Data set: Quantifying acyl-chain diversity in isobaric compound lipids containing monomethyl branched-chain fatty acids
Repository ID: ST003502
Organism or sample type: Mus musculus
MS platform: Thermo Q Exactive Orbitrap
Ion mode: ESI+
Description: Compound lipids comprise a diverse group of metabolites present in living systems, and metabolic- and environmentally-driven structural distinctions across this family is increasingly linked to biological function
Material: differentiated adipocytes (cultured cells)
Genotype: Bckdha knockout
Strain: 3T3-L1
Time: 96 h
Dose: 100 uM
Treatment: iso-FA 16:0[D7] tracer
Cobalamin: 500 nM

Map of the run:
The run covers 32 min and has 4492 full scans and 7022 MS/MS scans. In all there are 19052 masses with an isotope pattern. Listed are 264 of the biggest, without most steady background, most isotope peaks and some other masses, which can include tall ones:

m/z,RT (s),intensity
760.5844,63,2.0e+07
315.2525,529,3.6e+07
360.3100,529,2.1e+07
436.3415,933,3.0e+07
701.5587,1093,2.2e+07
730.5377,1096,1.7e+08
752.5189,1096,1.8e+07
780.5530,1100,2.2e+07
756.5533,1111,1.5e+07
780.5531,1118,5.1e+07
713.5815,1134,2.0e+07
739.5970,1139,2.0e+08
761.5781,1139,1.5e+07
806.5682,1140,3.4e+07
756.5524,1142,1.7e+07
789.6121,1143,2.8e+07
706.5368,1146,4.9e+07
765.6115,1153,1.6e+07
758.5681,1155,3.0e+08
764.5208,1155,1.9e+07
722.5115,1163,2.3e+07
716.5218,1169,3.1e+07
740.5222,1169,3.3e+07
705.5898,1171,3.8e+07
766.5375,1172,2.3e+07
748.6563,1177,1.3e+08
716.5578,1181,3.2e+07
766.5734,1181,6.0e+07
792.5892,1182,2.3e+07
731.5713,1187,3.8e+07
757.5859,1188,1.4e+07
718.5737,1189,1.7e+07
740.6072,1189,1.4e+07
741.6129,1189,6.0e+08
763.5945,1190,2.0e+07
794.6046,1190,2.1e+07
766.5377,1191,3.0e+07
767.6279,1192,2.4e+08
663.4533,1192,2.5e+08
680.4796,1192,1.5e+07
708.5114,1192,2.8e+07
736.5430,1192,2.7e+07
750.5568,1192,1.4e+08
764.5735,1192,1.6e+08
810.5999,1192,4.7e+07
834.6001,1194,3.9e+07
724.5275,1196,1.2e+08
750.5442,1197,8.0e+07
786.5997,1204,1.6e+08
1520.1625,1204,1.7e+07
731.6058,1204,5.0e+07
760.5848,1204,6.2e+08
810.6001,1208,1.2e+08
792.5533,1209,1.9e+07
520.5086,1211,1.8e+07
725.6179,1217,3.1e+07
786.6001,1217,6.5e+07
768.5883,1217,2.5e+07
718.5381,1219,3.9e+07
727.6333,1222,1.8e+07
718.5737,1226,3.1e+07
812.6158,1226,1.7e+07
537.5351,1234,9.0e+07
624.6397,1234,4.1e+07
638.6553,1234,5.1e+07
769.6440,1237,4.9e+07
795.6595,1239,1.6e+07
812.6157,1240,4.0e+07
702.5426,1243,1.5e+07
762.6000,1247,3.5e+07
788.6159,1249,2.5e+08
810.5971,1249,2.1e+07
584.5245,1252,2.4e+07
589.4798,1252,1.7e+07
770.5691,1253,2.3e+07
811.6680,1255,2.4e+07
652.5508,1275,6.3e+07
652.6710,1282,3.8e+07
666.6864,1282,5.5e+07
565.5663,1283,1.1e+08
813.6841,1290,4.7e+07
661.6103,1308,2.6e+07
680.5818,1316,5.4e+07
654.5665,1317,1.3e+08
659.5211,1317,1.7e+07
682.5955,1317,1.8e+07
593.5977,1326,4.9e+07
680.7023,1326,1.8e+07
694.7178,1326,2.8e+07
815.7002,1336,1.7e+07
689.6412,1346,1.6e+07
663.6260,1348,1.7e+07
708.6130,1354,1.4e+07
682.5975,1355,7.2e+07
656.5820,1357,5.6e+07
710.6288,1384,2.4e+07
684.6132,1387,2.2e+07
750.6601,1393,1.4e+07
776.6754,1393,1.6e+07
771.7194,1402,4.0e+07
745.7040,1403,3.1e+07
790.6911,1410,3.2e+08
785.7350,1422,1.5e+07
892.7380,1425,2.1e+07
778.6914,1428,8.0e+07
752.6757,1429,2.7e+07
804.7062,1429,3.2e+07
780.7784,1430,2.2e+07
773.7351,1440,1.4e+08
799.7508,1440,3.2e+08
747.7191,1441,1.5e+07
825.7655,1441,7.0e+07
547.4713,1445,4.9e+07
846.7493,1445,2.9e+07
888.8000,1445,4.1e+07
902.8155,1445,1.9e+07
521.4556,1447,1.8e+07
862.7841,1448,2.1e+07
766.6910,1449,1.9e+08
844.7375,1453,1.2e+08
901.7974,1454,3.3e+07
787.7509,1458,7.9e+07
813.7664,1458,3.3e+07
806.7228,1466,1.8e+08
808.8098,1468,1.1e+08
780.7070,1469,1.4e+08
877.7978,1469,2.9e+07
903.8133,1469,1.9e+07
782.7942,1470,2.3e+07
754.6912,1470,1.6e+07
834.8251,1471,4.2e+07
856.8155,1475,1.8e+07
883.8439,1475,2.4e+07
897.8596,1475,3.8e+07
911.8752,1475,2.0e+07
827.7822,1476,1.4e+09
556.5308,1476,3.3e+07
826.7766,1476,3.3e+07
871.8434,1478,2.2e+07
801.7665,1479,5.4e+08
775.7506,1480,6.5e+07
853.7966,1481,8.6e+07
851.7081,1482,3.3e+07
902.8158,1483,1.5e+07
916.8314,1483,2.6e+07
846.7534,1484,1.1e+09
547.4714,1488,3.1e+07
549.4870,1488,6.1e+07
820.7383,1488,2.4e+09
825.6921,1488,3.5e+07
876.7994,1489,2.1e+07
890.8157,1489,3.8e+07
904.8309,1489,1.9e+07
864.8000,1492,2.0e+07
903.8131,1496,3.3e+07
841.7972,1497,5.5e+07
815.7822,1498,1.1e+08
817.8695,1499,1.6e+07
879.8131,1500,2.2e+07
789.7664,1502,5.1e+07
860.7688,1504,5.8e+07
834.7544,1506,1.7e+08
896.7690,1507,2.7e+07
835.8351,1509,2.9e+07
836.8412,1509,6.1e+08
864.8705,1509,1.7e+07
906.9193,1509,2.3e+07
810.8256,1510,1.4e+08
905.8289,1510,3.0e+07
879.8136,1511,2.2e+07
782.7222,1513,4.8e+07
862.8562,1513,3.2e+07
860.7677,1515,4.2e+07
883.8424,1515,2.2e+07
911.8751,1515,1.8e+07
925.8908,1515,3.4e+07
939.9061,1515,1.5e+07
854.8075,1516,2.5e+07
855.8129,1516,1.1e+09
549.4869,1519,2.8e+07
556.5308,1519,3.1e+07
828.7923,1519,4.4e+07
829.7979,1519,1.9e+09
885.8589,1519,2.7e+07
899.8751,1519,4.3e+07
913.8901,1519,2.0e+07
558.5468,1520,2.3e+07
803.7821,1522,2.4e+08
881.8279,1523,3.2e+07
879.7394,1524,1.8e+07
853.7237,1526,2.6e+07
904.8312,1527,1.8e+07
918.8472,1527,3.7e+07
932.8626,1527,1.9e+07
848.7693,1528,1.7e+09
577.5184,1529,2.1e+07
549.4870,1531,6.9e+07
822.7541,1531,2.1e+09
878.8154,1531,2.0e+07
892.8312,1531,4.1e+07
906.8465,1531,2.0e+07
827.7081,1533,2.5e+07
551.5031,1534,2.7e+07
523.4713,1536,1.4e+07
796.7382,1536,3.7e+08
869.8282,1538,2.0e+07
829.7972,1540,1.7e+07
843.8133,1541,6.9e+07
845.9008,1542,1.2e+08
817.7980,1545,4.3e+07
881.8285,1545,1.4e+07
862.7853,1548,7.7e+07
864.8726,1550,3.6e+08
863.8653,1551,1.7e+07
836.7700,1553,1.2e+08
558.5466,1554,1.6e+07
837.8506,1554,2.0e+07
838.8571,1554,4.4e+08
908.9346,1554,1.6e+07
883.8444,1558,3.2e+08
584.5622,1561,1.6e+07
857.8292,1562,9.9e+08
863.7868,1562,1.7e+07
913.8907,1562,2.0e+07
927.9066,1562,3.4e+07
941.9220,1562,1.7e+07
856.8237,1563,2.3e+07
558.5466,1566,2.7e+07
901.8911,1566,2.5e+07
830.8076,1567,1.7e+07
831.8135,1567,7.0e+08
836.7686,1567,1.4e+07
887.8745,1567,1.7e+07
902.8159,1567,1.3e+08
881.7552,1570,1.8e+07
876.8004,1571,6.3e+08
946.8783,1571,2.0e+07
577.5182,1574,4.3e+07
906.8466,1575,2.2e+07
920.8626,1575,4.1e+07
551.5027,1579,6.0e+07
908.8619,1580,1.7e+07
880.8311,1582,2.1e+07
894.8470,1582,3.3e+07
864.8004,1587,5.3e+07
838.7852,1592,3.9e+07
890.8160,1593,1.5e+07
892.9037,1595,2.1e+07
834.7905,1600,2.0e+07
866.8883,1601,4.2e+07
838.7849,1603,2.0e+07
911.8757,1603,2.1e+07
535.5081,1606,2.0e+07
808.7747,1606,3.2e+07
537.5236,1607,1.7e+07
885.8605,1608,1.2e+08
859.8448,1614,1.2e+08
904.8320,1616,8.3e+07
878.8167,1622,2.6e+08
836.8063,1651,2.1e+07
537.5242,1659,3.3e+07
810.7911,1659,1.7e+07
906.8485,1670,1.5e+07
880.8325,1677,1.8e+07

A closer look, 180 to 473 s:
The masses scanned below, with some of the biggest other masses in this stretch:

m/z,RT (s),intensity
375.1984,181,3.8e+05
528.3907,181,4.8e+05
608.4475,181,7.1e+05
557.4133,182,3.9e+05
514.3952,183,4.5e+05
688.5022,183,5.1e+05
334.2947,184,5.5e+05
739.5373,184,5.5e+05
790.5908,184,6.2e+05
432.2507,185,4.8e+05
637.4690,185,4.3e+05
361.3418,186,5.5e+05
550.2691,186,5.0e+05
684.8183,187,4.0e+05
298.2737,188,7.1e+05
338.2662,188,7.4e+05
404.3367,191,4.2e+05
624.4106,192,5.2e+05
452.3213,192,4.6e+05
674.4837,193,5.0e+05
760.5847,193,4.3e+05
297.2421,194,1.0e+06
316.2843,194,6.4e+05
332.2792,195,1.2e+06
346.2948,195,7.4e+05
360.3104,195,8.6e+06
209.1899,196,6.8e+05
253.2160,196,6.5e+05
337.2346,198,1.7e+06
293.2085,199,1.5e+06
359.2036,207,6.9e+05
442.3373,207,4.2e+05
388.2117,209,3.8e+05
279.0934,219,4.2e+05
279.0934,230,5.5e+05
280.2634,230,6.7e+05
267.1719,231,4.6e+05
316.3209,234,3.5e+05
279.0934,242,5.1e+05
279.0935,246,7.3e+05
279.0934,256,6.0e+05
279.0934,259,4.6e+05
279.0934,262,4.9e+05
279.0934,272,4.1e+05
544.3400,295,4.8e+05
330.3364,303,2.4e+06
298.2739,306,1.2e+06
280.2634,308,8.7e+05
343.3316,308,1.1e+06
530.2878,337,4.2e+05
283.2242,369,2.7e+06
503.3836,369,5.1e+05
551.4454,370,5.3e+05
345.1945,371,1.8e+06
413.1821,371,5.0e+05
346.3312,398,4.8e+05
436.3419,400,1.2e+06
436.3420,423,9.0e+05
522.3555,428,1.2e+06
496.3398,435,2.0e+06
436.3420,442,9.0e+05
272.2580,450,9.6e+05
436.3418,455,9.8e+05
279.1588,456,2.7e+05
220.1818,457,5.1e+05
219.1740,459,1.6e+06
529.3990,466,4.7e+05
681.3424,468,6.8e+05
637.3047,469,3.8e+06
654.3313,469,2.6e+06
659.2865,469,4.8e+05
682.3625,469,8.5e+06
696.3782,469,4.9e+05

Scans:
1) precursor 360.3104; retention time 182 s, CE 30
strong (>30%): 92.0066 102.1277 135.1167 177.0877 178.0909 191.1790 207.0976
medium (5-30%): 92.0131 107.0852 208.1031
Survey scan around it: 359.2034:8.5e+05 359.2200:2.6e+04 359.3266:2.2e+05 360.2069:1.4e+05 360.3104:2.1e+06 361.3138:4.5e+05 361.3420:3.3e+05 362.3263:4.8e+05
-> By mass alone: 135.1167 C10H15+, 107.0852 C8H11+, 102.1277 C6H16N+.

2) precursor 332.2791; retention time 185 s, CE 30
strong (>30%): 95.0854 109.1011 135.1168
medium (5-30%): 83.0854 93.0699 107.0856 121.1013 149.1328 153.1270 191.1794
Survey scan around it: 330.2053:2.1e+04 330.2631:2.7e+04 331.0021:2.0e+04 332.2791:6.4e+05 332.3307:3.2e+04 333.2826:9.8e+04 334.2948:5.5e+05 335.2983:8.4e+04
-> Likely formula C18H34O4 ([M+NH4]+, ion C18H38NO4+).
Fragment ions:
- 153.1270 C10H17O+
- 149.1328 C11H17+
- 135.1168 C10H15+
- 121.1013 C9H13+
- 109.1011 C8H13+
- 107.0856 C8H11+
- 95.0854 C7H11+
- 93.0699 C7H9+
- 83.0854 C6H11+
Ranked candidates for C18H34O4 [M+NH4]+:
- 29% CC(C)CC(C)(C#CC(C)(CC(C)C)OCCO)OCCO
- 71% none of these

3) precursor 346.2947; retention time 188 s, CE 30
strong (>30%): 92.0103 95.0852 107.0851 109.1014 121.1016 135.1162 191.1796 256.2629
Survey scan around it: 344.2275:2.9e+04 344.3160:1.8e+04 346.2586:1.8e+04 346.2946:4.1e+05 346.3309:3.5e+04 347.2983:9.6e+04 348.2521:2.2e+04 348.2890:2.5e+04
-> Best ion formula, uncertain: C19H40NO4+. This spectrum alone may not be enough to confirm it.
Fragment ions:
- 256.2629 C16H34NO+
- 135.1162 C10H15+
- 121.1016 C9H13+
- 109.1014 C8H13+
- 107.0851 C8H11+
- 95.0852 C7H11+

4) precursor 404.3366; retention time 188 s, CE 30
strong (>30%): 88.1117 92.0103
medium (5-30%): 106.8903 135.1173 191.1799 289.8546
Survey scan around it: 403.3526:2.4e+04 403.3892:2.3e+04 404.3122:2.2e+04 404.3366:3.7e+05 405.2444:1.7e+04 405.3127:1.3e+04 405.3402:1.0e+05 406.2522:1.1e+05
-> By mass alone: 88.1117 C5H14N+. Ranked ion formulas (unconfirmed): C22H46NO5+ 0.24.

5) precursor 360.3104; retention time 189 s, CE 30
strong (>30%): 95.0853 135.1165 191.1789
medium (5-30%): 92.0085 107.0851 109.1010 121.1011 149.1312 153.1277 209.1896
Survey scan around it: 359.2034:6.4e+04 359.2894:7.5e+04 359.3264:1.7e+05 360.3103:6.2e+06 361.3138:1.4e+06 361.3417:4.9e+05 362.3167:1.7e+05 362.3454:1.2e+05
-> Best ion formula, uncertain: C20H42NO4+.
Fragment ions:
- 191.1789 C14H23+
- 153.1277 C10H17O+
- 149.1312 C11H17+
- 135.1165 C10H15+
- 121.1011 C9H13+
- 109.1010 C8H13+
- 107.0851 C8H11+
- 95.0853 C7H11+
Ranked candidates for C20H38O4 [M+NH4]+:
- 6% 3-hexanoyloxytetradecanoic acid, CCCCCCCCCCCC(CC(=O)O)OC(=O)CCCCC
- 4% 8-hexanoyloxytetradecanoic acid, CCCCCCC(CCCCCCC(=O)O)OC(=O)CCCCC
- 90% none of these

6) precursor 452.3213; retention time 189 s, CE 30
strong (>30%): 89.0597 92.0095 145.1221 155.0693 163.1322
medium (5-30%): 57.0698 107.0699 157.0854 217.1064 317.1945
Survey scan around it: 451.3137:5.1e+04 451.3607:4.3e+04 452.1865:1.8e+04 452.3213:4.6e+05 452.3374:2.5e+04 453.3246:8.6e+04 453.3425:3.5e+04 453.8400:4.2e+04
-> [M+NH4]+ of C22H42O8; best candidate, uncertain: Bis[2-(2-butoxyethoxy)ethyl] hexandioate, CCCCOCCOCCOC(=O)CCCCC(=O)OCCOCCOCCCC.
Fragment ions:
- 217.1064 C10H17O5+
- 163.1322 C8H19O3+
- 157.0854 C8H13O3+
- 155.0693 C8H11O3+
- 145.1221 C8H17O2+
- 107.0699 C4H11O3+
- 89.0597 C4H9O2+
- 57.0698 C4H9+
Ranked candidates for C22H42O8 [M+NH4]+:
- 68% Bis[2-(2-butoxyethoxy)ethyl] hexandioate, CCCCOCCOCCOC(=O)CCCCC(=O)OCCOCCOCCCC
- 3% bis[2-(2-butoxyethoxy)ethyl] 2-propylpropanedioate, CCCCOCCOCCOC(=O)C(CCC)C(=O)OCCOCCOCCCC
- 29% none of these

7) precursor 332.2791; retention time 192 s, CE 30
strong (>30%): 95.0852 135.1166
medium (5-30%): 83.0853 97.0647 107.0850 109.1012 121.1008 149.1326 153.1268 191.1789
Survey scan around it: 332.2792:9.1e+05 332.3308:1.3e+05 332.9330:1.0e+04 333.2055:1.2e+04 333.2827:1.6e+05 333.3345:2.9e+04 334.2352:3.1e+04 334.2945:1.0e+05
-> Likely formula C18H34O4 ([M+NH4]+, ion C18H38NO4+).
Fragment ions:
- 153.1268 C10H17O+
- 149.1326 C11H17+
- 135.1166 C10H15+
- 121.1008 C9H13+
- 109.1012 C8H13+
- 107.0850 C8H11+
- 97.0647 C6H9O+
- 95.0852 C7H11+
- 83.0853 C6H11+
Ranked candidates for C18H34O4 [M+NH4]+:
- 29% CC(C)CC(C)(C#CC(C)(CC(C)C)OCCO)OCCO
- 71% none of these

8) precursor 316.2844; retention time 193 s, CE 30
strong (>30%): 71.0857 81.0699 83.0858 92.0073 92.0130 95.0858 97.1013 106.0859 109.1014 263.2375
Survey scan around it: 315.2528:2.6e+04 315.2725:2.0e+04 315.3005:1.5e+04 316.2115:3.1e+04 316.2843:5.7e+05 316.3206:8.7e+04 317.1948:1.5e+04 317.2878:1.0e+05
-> Composition C18H38NO3+; not identified further. Class: Fatty Acyls.
Fragment ions:
- 109.1014 C8H13+
- 97.1013 C7H13+
- 95.0858 C7H11+
- 83.0858 C6H11+
- 81.0699 C6H9+
- 71.0857 C5H11+

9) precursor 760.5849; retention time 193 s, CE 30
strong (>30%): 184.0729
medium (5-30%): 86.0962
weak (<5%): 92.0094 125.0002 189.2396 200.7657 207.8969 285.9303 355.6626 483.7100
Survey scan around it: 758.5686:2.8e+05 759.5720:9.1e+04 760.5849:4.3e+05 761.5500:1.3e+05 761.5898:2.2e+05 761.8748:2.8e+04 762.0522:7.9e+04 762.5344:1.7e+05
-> phosphatidylcholine; PC 34:1; C42H82NO8P; [M+H]+.
Fragment ions:
- 184.0729 C5H15NO4P+
- 125.0002 C2H6O4P+
- 86.0962 C5H12N+

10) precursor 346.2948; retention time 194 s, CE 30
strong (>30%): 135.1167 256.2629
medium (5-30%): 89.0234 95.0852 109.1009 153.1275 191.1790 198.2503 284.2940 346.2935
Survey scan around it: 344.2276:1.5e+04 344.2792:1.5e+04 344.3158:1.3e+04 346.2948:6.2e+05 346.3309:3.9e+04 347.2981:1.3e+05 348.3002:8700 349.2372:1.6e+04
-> Best ion formula, uncertain: C19H40NO4+. This spectrum alone may not be enough to confirm it.
Fragment ions:
- 346.2935 C19H40NO4+ (precursor)
- 284.2940 C18H38NO+
- 256.2629 C16H34NO+
- 153.1275 C10H17O+
- 135.1167 C10H15+
- 109.1009 C8H13+
- 95.0852 C7H11+
- 89.0234 C3H5O3+

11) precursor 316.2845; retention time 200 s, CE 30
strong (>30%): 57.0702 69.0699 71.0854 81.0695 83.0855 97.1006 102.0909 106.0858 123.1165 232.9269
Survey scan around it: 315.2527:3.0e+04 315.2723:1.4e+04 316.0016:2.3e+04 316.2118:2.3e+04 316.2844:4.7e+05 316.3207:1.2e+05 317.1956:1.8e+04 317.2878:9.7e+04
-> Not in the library, but it fragments like Gly-C14:0 (CCCCCCCCCCCCCC(=O)NCC(=O)O) offset by +30.0470 = +C2H6. That gives C18H37NO3 ([M+H]+). The formula is firmer than the structure.
Fragment ions:
- 123.1165 C9H15+
- 106.0858 C4H12NO2+
- 97.1006 C7H13+
- 83.0855 C6H11+
- 81.0695 C6H9+
- 71.0854 C5H11+
- 69.0699 C5H9+
- 57.0702 C4H9+

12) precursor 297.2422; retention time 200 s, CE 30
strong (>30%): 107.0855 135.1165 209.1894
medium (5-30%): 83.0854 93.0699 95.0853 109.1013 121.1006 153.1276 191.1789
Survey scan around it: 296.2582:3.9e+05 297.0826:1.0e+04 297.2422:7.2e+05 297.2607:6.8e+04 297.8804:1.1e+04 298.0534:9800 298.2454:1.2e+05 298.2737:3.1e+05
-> This mass peaks at the same time as that of scan 2, and the two masses fit one molecule, C18H34O4, as [M+NH4]+ there and [M+H-H2O]+ here. The ion is then C18H33O3+.
Fragment ions:
- 209.1894 C14H25O+
- 191.1789 C14H23+
- 153.1276 C10H17O+
- 135.1165 C10H15+
- 121.1006 C9H13+
- 109.1013 C8H13+
- 107.0855 C8H11+
- 95.0853 C7H11+
- 93.0699 C7H9+
- 83.0854 C6H11+

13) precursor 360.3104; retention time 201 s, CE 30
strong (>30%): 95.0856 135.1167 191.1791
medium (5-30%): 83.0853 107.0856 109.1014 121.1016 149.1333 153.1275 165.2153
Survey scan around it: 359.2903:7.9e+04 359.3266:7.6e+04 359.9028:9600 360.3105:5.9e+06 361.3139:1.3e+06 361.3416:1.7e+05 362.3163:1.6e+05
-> Best ion formula, uncertain: C20H42NO4+.
Fragment ions:
- 191.1791 C14H23+
- 153.1275 C10H17O+
- 135.1167 C10H15+
- 121.1016 C9H13+
- 109.1014 C8H13+
- 107.0856 C8H11+
- 95.0856 C7H11+
- 83.0853 C6H11+

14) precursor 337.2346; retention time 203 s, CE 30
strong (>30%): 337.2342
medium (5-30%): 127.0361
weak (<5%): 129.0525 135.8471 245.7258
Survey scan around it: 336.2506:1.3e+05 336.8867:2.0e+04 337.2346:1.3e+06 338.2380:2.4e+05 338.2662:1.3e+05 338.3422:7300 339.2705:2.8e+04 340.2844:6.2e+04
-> This mass peaks at the same time as that of scan 2, and the two masses fit one molecule, C18H34O4, as [M+NH4]+ there and [M+Na]+ here. So this ion is probably C18H34NaO4+.
Fragment ions:
- 337.2342 C18H34NaO4+ (precursor)
- 129.0525 C4H10NaO3+
- 127.0361 C4H8NaO3+
Ranked candidates for C18H34O4 [M+Na]+:
- 27% Dibutyl sebacate, CCCCOC(=O)CCCCCCCCC(=O)OCCCC
- 73% none of these

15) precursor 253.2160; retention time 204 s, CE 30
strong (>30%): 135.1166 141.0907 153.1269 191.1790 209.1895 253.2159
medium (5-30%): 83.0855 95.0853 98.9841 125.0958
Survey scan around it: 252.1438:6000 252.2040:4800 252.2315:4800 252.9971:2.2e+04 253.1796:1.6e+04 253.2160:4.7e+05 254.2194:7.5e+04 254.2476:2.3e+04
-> Composition C16H29O2+; not identified further.
Fragment ions:
- 253.2159 C16H29O2+ (precursor)
- 209.1895 C14H25O+
- 191.1790 C14H23+
- 153.1269 C10H17O+
- 141.0907 C8H13O2+
- 135.1166 C10H15+
- 125.0958 C8H13O+
- 95.0853 C7H11+
- 83.0855 C6H11+

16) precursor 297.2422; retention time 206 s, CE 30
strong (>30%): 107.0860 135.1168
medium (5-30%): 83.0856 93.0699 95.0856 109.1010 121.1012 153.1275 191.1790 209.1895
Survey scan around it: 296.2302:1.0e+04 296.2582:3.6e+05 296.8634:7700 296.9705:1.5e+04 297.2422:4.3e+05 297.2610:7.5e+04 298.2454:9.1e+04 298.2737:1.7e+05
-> This mass peaks at the same time as that of scan 2, and together they fit one molecule, C18H34O4, as [M+NH4]+ there and [M+H-H2O]+ here. The ion is then C18H33O3+.
Fragment ions:
- 209.1895 C14H25O+
- 191.1790 C14H23+
- 153.1275 C10H17O+
- 135.1168 C10H15+
- 121.1012 C9H13+
- 109.1010 C8H13+
- 107.0860 C8H11+
- 95.0856 C7H11+
- 93.0699 C7H9+
- 83.0856 C6H11+

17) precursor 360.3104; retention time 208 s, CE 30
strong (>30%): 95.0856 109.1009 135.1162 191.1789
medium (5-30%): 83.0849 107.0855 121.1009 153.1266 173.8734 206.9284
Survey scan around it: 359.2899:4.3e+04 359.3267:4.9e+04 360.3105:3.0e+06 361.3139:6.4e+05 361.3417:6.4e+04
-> Best ion formula, uncertain: C20H42NO4+.
Fragment ions:
- 191.1789 C14H23+
- 153.1266 C10H17O+
- 135.1162 C10H15+
- 121.1009 C9H13+
- 109.1009 C8H13+
- 107.0855 C8H11+
- 95.0856 C7H11+
- 83.0849 C6H11+

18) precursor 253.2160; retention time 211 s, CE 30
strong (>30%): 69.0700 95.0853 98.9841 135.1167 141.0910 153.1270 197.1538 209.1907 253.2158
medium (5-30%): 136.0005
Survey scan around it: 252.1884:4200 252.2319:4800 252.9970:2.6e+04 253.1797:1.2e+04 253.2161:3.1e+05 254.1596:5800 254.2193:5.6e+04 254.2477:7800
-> Composition C16H29O2+; not identified further.
Fragment ions:
- 253.2158 C16H29O2+ (precursor)
- 197.1538 C12H21O2+
- 153.1270 C10H17O+
- 141.0910 C8H13O2+
- 135.1167 C10H15+
- 95.0853 C7H11+
- 69.0700 C5H9+

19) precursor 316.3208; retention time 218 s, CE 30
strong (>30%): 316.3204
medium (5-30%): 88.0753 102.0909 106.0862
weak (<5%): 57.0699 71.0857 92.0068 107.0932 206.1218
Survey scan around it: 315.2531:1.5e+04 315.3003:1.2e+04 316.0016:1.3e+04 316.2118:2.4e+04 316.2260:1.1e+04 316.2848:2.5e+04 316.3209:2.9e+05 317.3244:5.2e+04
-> Composition C19H42NO2+; not identified further.
Fragment ions:
- 316.3204 C19H42NO2+ (precursor)
- 106.0862 C4H12NO2+
- 102.0909 C5H12NO+
- 88.0753 C4H10NO+
- 71.0857 C5H11+
- 57.0699 C4H9+

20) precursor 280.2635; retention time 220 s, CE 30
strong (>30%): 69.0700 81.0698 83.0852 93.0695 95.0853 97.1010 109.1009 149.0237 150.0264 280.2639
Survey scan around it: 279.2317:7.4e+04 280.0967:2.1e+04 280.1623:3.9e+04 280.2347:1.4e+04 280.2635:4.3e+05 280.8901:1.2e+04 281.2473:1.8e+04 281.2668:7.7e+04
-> Composition C18H34NO+; not identified further.
Fragment ions:
- 280.2639 C18H34NO+ (precursor)
- 109.1009 C8H13+
- 97.1010 C7H13+
- 95.0853 C7H11+
- 93.0695 C7H9+
- 83.0852 C6H11+
- 81.0698 C6H9+
- 69.0700 C5H9+

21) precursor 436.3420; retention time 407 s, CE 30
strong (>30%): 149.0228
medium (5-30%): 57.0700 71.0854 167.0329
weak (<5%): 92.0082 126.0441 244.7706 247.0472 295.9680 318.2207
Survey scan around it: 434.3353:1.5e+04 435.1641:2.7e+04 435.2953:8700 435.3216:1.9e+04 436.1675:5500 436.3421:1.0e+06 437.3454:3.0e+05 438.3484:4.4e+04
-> Likely formula C26H42O4 ([M+NH4]+, ion C26H46NO4+).
Fragment ions:
- 167.0329 C8H7O4+
- 149.0228 C8H5O3+
- 71.0854 C5H11+
- 57.0700 C4H9+
Ranked candidates for C26H42O4 [M+NH4]+:
- 11% Dinonyl phthalate, CCCCCCCCCOC(=O)c1ccccc1C(=O)OCCCCCCCCC
- 5% Octyl decyl phthalate, CCCCCCCCCCOC(=O)c1ccccc1C(=O)OCCCCCCCC
- 4% 1-O-heptyl 2-O-undecyl benzene-1,2-dicarboxylate, CCCCCCCCCCCOC(=O)c1ccccc1C(=O)OCCCCCCC
- 3% bis(2-ethylheptyl) benzene-1,2-dicarboxylate, CCCCCC(CC)COC(=O)c1ccccc1C(=O)OCC(CC)CCCCC
- 77% none of these

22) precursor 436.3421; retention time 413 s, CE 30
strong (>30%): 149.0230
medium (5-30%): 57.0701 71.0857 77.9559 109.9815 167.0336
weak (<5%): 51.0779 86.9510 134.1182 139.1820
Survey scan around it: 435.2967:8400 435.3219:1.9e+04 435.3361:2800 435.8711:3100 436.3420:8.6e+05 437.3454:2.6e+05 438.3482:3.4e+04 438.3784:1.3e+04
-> Likely formula C26H42O4 ([M+NH4]+, ion C26H46NO4+). Class: Benzene and substituted derivatives.
Fragment ions:
- 167.0336 C8H7O4+
- 149.0230 C8H5O3+
- 71.0857 C5H11+
- 57.0701 C4H9+
Ranked candidates for C26H42O4 [M+NH4]+:
- 11% Dinonyl phthalate, CCCCCCCCCOC(=O)c1ccccc1C(=O)OCCCCCCCCC
- 5% Octyl decyl phthalate, CCCCCCCCCCOC(=O)c1ccccc1C(=O)OCCCCCCCC
- 4% 1-O-heptyl 2-O-undecyl benzene-1,2-dicarboxylate, CCCCCCCCCCCOC(=O)c1ccccc1C(=O)OCCCCCCC
- 3% bis(2-ethylheptyl) benzene-1,2-dicarboxylate, CCCCCC(CC)COC(=O)c1ccccc1C(=O)OCC(CC)CCCCC
- 77% none of these

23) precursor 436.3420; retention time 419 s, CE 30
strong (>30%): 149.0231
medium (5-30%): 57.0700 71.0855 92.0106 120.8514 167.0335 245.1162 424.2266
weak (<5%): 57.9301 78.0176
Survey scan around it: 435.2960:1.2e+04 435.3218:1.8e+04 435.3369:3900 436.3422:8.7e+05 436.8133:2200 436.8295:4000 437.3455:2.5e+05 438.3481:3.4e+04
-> Likely formula C26H42O4 ([M+NH4]+, ion C26H46NO4+). Class: Benzene and substituted derivatives.
Fragment ions:
- 167.0335 C8H7O4+
- 149.0231 C8H5O3+
- 71.0855 C5H11+
- 57.0700 C4H9+
Ranked candidates for C26H42O4 [M+NH4]+:
- 11% Dinonyl phthalate, CCCCCCCCCOC(=O)c1ccccc1C(=O)OCCCCCCCCC
- 5% Octyl decyl phthalate, CCCCCCCCCCOC(=O)c1ccccc1C(=O)OCCCCCCCC
- 4% 1-O-heptyl 2-O-undecyl benzene-1,2-dicarboxylate, CCCCCCCCCCCOC(=O)c1ccccc1C(=O)OCCCCCCC
- 3% bis(2-ethylheptyl) benzene-1,2-dicarboxylate, CCCCCC(CC)COC(=O)c1ccccc1C(=O)OCC(CC)CCCCC
- 77% none of these

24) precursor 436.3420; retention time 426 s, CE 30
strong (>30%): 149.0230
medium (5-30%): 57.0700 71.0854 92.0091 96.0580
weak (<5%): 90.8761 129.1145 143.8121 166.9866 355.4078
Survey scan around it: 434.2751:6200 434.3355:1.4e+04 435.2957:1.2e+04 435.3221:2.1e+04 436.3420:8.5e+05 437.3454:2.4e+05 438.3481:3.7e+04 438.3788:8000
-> Likely formula C26H42O4 ([M+NH4]+, ion C26H46NO4+).
Fragment ions:
- 149.0230 C8H5O3+
- 71.0854 C5H11+
- 57.0700 C4H9+
Ranked candidates for C26H42O4 [M+NH4]+:
- 11% Dinonyl phthalate, CCCCCCCCCOC(=O)c1ccccc1C(=O)OCCCCCCCCC
- 5% Octyl decyl phthalate, CCCCCCCCCCOC(=O)c1ccccc1C(=O)OCCCCCCCC
- 4% 1-O-heptyl 2-O-undecyl benzene-1,2-dicarboxylate, CCCCCCCCCCCOC(=O)c1ccccc1C(=O)OCCCCCCC
- 3% bis(2-ethylheptyl) benzene-1,2-dicarboxylate, CCCCCC(CC)COC(=O)c1ccccc1C(=O)OCC(CC)CCCCC
- 77% none of these

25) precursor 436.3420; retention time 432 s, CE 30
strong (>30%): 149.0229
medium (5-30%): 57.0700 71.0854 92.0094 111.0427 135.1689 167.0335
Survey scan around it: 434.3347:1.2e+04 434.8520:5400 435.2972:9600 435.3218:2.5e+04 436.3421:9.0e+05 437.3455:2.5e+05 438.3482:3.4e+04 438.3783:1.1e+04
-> Likely formula C26H42O4 ([M+NH4]+, ion C26H46NO4+).
Fragment ions:
- 167.0335 C8H7O4+
- 149.0229 C8H5O3+
- 71.0854 C5H11+
- 57.0700 C4H9+
Ranked candidates for C26H42O4 [M+NH4]+:
- 11% Dinonyl phthalate, CCCCCCCCCOC(=O)c1ccccc1C(=O)OCCCCCCCCC
- 5% Octyl decyl phthalate, CCCCCCCCCCOC(=O)c1ccccc1C(=O)OCCCCCCCC
- 4% 1-O-heptyl 2-O-undecyl benzene-1,2-dicarboxylate, CCCCCCCCCCCOC(=O)c1ccccc1C(=O)OCCCCCCC
- 3% bis(2-ethylheptyl) benzene-1,2-dicarboxylate, CCCCCC(CC)COC(=O)c1ccccc1C(=O)OCC(CC)CCCCC
- 77% none of these

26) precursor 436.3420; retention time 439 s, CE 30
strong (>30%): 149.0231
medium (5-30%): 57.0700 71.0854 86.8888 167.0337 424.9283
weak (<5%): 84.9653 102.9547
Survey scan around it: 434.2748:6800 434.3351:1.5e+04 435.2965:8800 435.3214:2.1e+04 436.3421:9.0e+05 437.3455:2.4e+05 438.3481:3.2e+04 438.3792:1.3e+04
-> Likely formula C26H42O4 ([M+NH4]+, ion C26H46NO4+).
Fragment ions:
- 167.0337 C8H7O4+
- 149.0231 C8H5O3+
- 71.0854 C5H11+
- 57.0700 C4H9+
Ranked candidates for C26H42O4 [M+NH4]+:
- 11% Dinonyl phthalate, CCCCCCCCCOC(=O)c1ccccc1C(=O)OCCCCCCCCC
- 5% Octyl decyl phthalate, CCCCCCCCCCOC(=O)c1ccccc1C(=O)OCCCCCCCC
- 4% 1-O-heptyl 2-O-undecyl benzene-1,2-dicarboxylate, CCCCCCCCCCCOC(=O)c1ccccc1C(=O)OCCCCCCC
- 3% bis(2-ethylheptyl) benzene-1,2-dicarboxylate, CCCCCC(CC)COC(=O)c1ccccc1C(=O)OCC(CC)CCCCC
- 77% none of these

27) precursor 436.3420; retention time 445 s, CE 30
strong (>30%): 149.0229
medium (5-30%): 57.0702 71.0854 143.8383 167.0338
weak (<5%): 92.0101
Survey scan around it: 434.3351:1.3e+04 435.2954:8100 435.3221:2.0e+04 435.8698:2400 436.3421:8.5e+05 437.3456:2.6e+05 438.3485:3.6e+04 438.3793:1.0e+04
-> Likely formula C26H42O4 ([M+NH4]+, ion C26H46NO4+).
Fragment ions:
- 167.0338 C8H7O4+
- 149.0229 C8H5O3+
- 71.0854 C5H11+
- 57.0702 C4H9+
Ranked candidates for C26H42O4 [M+NH4]+:
- 11% Dinonyl phthalate, CCCCCCCCCOC(=O)c1ccccc1C(=O)OCCCCCCCCC
- 5% Octyl decyl phthalate, CCCCCCCCCCOC(=O)c1ccccc1C(=O)OCCCCCCCC
- 4% 1-O-heptyl 2-O-undecyl benzene-1,2-dicarboxylate, CCCCCCCCCCCOC(=O)c1ccccc1C(=O)OCCCCCCC
- 3% bis(2-ethylheptyl) benzene-1,2-dicarboxylate, CCCCCC(CC)COC(=O)c1ccccc1C(=O)OCC(CC)CCCCC
- 77% none of these

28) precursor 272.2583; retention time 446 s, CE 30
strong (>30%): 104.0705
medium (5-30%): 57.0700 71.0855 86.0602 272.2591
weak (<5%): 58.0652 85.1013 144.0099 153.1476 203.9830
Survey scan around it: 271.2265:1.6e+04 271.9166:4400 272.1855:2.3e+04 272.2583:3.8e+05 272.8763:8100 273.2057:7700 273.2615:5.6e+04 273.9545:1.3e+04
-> Likely 2-(Dodecyldimethylammonio)acetate, CCCCCCCCCCCC[N+](C)(C)CC(=O)[O-] or a close isomer (C16H33NO2, [M+H]+).
Fragment ions:
- 272.2591 C16H34NO2+ (precursor)
- 104.0705 C4H10NO2+
- 86.0602 C4H8NO+
- 85.1013 C6H13+
- 71.0855 C5H11+
- 58.0652 C3H8N+
- 57.0700 C4H9+

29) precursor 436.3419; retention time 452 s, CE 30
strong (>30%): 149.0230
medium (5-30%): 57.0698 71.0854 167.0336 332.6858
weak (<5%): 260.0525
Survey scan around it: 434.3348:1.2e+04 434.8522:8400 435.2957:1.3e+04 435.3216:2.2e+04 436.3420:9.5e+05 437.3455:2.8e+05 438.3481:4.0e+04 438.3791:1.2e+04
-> Likely formula C26H42O4 ([M+NH4]+, ion C26H46NO4+).
Fragment ions:
- 167.0336 C8H7O4+
- 149.0230 C8H5O3+
- 71.0854 C5H11+
- 57.0698 C4H9+
Ranked candidates for C26H42O4 [M+NH4]+:
- 11% Dinonyl phthalate, CCCCCCCCCOC(=O)c1ccccc1C(=O)OCCCCCCCCC
- 5% Octyl decyl phthalate, CCCCCCCCCCOC(=O)c1ccccc1C(=O)OCCCCCCCC
- 4% 1-O-heptyl 2-O-undecyl benzene-1,2-dicarboxylate, CCCCCCCCCCCOC(=O)c1ccccc1C(=O)OCCCCCCC
- 3% bis(2-ethylheptyl) benzene-1,2-dicarboxylate, CCCCCC(CC)COC(=O)c1ccccc1C(=O)OCC(CC)CCCCC
- 77% none of these

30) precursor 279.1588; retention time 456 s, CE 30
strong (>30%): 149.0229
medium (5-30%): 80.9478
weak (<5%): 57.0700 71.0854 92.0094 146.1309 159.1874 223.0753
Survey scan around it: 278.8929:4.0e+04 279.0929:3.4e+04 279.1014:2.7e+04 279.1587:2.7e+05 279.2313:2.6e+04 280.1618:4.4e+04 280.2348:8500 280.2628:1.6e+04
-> Likely formula C16H22O4 ([M+H]+, ion C16H23O4+).
Fragment ions:
- 149.0229 C8H5O3+
- 57.0700 C4H9+

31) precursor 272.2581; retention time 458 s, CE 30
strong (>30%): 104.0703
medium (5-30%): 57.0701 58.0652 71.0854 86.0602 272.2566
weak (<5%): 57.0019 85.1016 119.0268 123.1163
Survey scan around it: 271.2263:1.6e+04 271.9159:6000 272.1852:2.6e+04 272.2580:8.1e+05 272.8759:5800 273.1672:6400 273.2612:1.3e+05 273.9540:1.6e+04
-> Likely 2-(Dodecyldimethylammonio)acetate, CCCCCCCCCCCC[N+](C)(C)CC(=O)[O-] or a close isomer (C16H33NO2, [M+H]+). Class: Carboxylic acids and derivatives.
Fragment ions:
- 272.2566 C16H34NO2+ (precursor)
- 104.0703 C4H10NO2+
- 86.0602 C4H8NO+
- 71.0854 C5H11+
- 58.0652 C3H8N+
- 57.0701 C4H9+

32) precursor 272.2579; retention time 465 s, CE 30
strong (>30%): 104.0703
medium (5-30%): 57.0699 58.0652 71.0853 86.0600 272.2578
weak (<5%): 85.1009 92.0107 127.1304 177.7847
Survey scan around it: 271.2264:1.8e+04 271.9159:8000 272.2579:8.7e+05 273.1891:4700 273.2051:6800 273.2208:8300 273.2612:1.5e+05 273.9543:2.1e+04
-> Likely 2-(Dodecyldimethylammonio)acetate, CCCCCCCCCCCC[N+](C)(C)CC(=O)[O-] or a close isomer (C16H33NO2, [M+H]+).
Fragment ions:
- 272.2578 C16H34NO2+ (precursor)
- 104.0703 C4H10NO2+
- 86.0600 C4H8NO+
- 71.0853 C5H11+
- 58.0652 C3H8N+
- 57.0699 C4H9+

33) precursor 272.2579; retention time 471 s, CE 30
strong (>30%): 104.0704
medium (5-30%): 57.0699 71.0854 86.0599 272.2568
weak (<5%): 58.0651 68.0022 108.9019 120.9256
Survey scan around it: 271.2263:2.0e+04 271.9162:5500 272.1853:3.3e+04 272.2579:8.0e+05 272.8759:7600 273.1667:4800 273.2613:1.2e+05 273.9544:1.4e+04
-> Likely 2-(Dodecyldimethylammonio)acetate, CCCCCCCCCCCC[N+](C)(C)CC(=O)[O-] or a close isomer (C16H33NO2, [M+H]+).
Fragment ions:
- 272.2568 C16H34NO2+ (precursor)
- 104.0704 C4H10NO2+
- 86.0599 C4H8NO+
- 71.0854 C5H11+
- 58.0651 C3H8N+
- 57.0699 C4H9+

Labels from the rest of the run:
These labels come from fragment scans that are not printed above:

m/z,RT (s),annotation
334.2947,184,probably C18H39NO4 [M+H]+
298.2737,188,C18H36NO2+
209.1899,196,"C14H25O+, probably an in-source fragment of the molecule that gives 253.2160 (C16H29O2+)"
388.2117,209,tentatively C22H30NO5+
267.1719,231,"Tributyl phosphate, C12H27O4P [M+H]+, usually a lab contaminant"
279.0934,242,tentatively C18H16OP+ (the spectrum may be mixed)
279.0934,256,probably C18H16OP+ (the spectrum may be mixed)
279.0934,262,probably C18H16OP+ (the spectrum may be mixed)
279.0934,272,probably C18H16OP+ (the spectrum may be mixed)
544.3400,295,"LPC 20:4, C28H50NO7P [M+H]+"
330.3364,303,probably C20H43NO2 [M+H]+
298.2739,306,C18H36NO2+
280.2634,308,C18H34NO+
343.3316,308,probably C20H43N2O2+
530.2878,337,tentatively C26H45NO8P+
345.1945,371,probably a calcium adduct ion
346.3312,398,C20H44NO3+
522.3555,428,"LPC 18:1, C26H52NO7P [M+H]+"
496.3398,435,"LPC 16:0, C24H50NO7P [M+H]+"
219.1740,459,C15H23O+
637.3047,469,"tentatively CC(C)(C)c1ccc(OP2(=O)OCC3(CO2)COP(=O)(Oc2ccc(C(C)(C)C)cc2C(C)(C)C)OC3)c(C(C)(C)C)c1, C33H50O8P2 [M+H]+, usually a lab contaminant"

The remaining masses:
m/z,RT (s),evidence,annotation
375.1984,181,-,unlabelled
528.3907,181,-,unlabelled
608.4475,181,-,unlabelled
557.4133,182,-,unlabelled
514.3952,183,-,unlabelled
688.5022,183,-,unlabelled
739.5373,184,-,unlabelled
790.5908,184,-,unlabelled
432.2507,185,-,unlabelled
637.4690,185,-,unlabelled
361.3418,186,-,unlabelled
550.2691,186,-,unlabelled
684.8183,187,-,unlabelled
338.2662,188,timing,probably [M+Na]+ of the molecule that gives 316.2843 (C18H37NO3)
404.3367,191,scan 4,unlabelled
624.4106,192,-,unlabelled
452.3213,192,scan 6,"tentatively Bis[2-(2-butoxyethoxy)ethyl] hexandioate, C22H42O8 [M+NH4]+, usually a lab contaminant"
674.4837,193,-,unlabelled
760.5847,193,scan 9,"PC 34:1, C42H82NO8P [M+H]+"
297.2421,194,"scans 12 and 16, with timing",probably [M+H-H2O]+ of the molecule that gives 332.2792 (C18H34O4)
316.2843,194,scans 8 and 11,probably C18H37NO3 [M+H]+
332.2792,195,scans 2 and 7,probably C18H34O4 [M+NH4]+
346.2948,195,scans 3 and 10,tentatively C19H40NO4+
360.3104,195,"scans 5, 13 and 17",tentatively C20H42NO4+
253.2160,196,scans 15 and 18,C16H29O2+
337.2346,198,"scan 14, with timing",probably [M+Na]+ of the molecule that gives 332.2792 (C18H34O4)
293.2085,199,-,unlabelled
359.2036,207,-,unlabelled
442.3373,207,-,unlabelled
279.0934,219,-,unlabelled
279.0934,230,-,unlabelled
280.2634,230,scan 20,C18H34NO+
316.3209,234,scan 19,C19H42NO2+
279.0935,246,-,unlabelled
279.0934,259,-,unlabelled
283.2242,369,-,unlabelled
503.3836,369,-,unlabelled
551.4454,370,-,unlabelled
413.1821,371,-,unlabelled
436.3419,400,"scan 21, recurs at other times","probably C26H42O4 [M+NH4]+ (perhaps background, or a peak's tail)"
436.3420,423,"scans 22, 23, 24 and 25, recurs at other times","probably C26H42O4 [M+NH4]+ (perhaps background, or a peak's tail)"
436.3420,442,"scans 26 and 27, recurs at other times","probably C26H42O4 [M+NH4]+ (perhaps background, or a peak's tail)"
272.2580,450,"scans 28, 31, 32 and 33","likely 2-(Dodecyldimethylammonio)acetate or an isomer, C16H33NO2 [M+H]+, usually a lab contaminant"
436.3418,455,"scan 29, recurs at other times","probably C26H42O4 [M+NH4]+ (perhaps background, or a peak's tail)"
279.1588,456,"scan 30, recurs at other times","probably C16H22O4 [M+H]+ (perhaps background, or a peak's tail)"
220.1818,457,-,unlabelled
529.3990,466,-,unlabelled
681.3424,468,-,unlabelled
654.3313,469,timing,"probably [M+NH4]+ of the molecule that gives 637.3047 (C33H50O8P2), usually a lab contaminant"
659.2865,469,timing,"probably [M+Na]+ of the molecule that gives 637.3047 (C33H50O8P2), usually a lab contaminant"
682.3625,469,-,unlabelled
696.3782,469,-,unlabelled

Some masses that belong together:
- At 194 s, 2 masses probably come from one molecule, C18H37NO3: 316.2843 [M+H]+ and 338.2662 [M+Na]+.
- At 195 s, 3 masses probably come from one molecule, C18H34O4: 332.2792 [M+NH4]+, 337.2346 [M+Na]+ and 297.2421 [M+H-H2O]+.
- At 469 s, 3 masses probably come from one molecule, tentatively CC(C)(C)c1ccc(OP2(=O)OCC3(CO2)COP(=O)(Oc2ccc(C(C)(C)C)cc2C(C)(C)C)OC3)c(C(C)(C)C)c1 (C33H50O8P2), usually a lab contaminant: 637.3047 [M+H]+, 659.2865 [M+Na]+ and 654.3313 [M+NH4]+.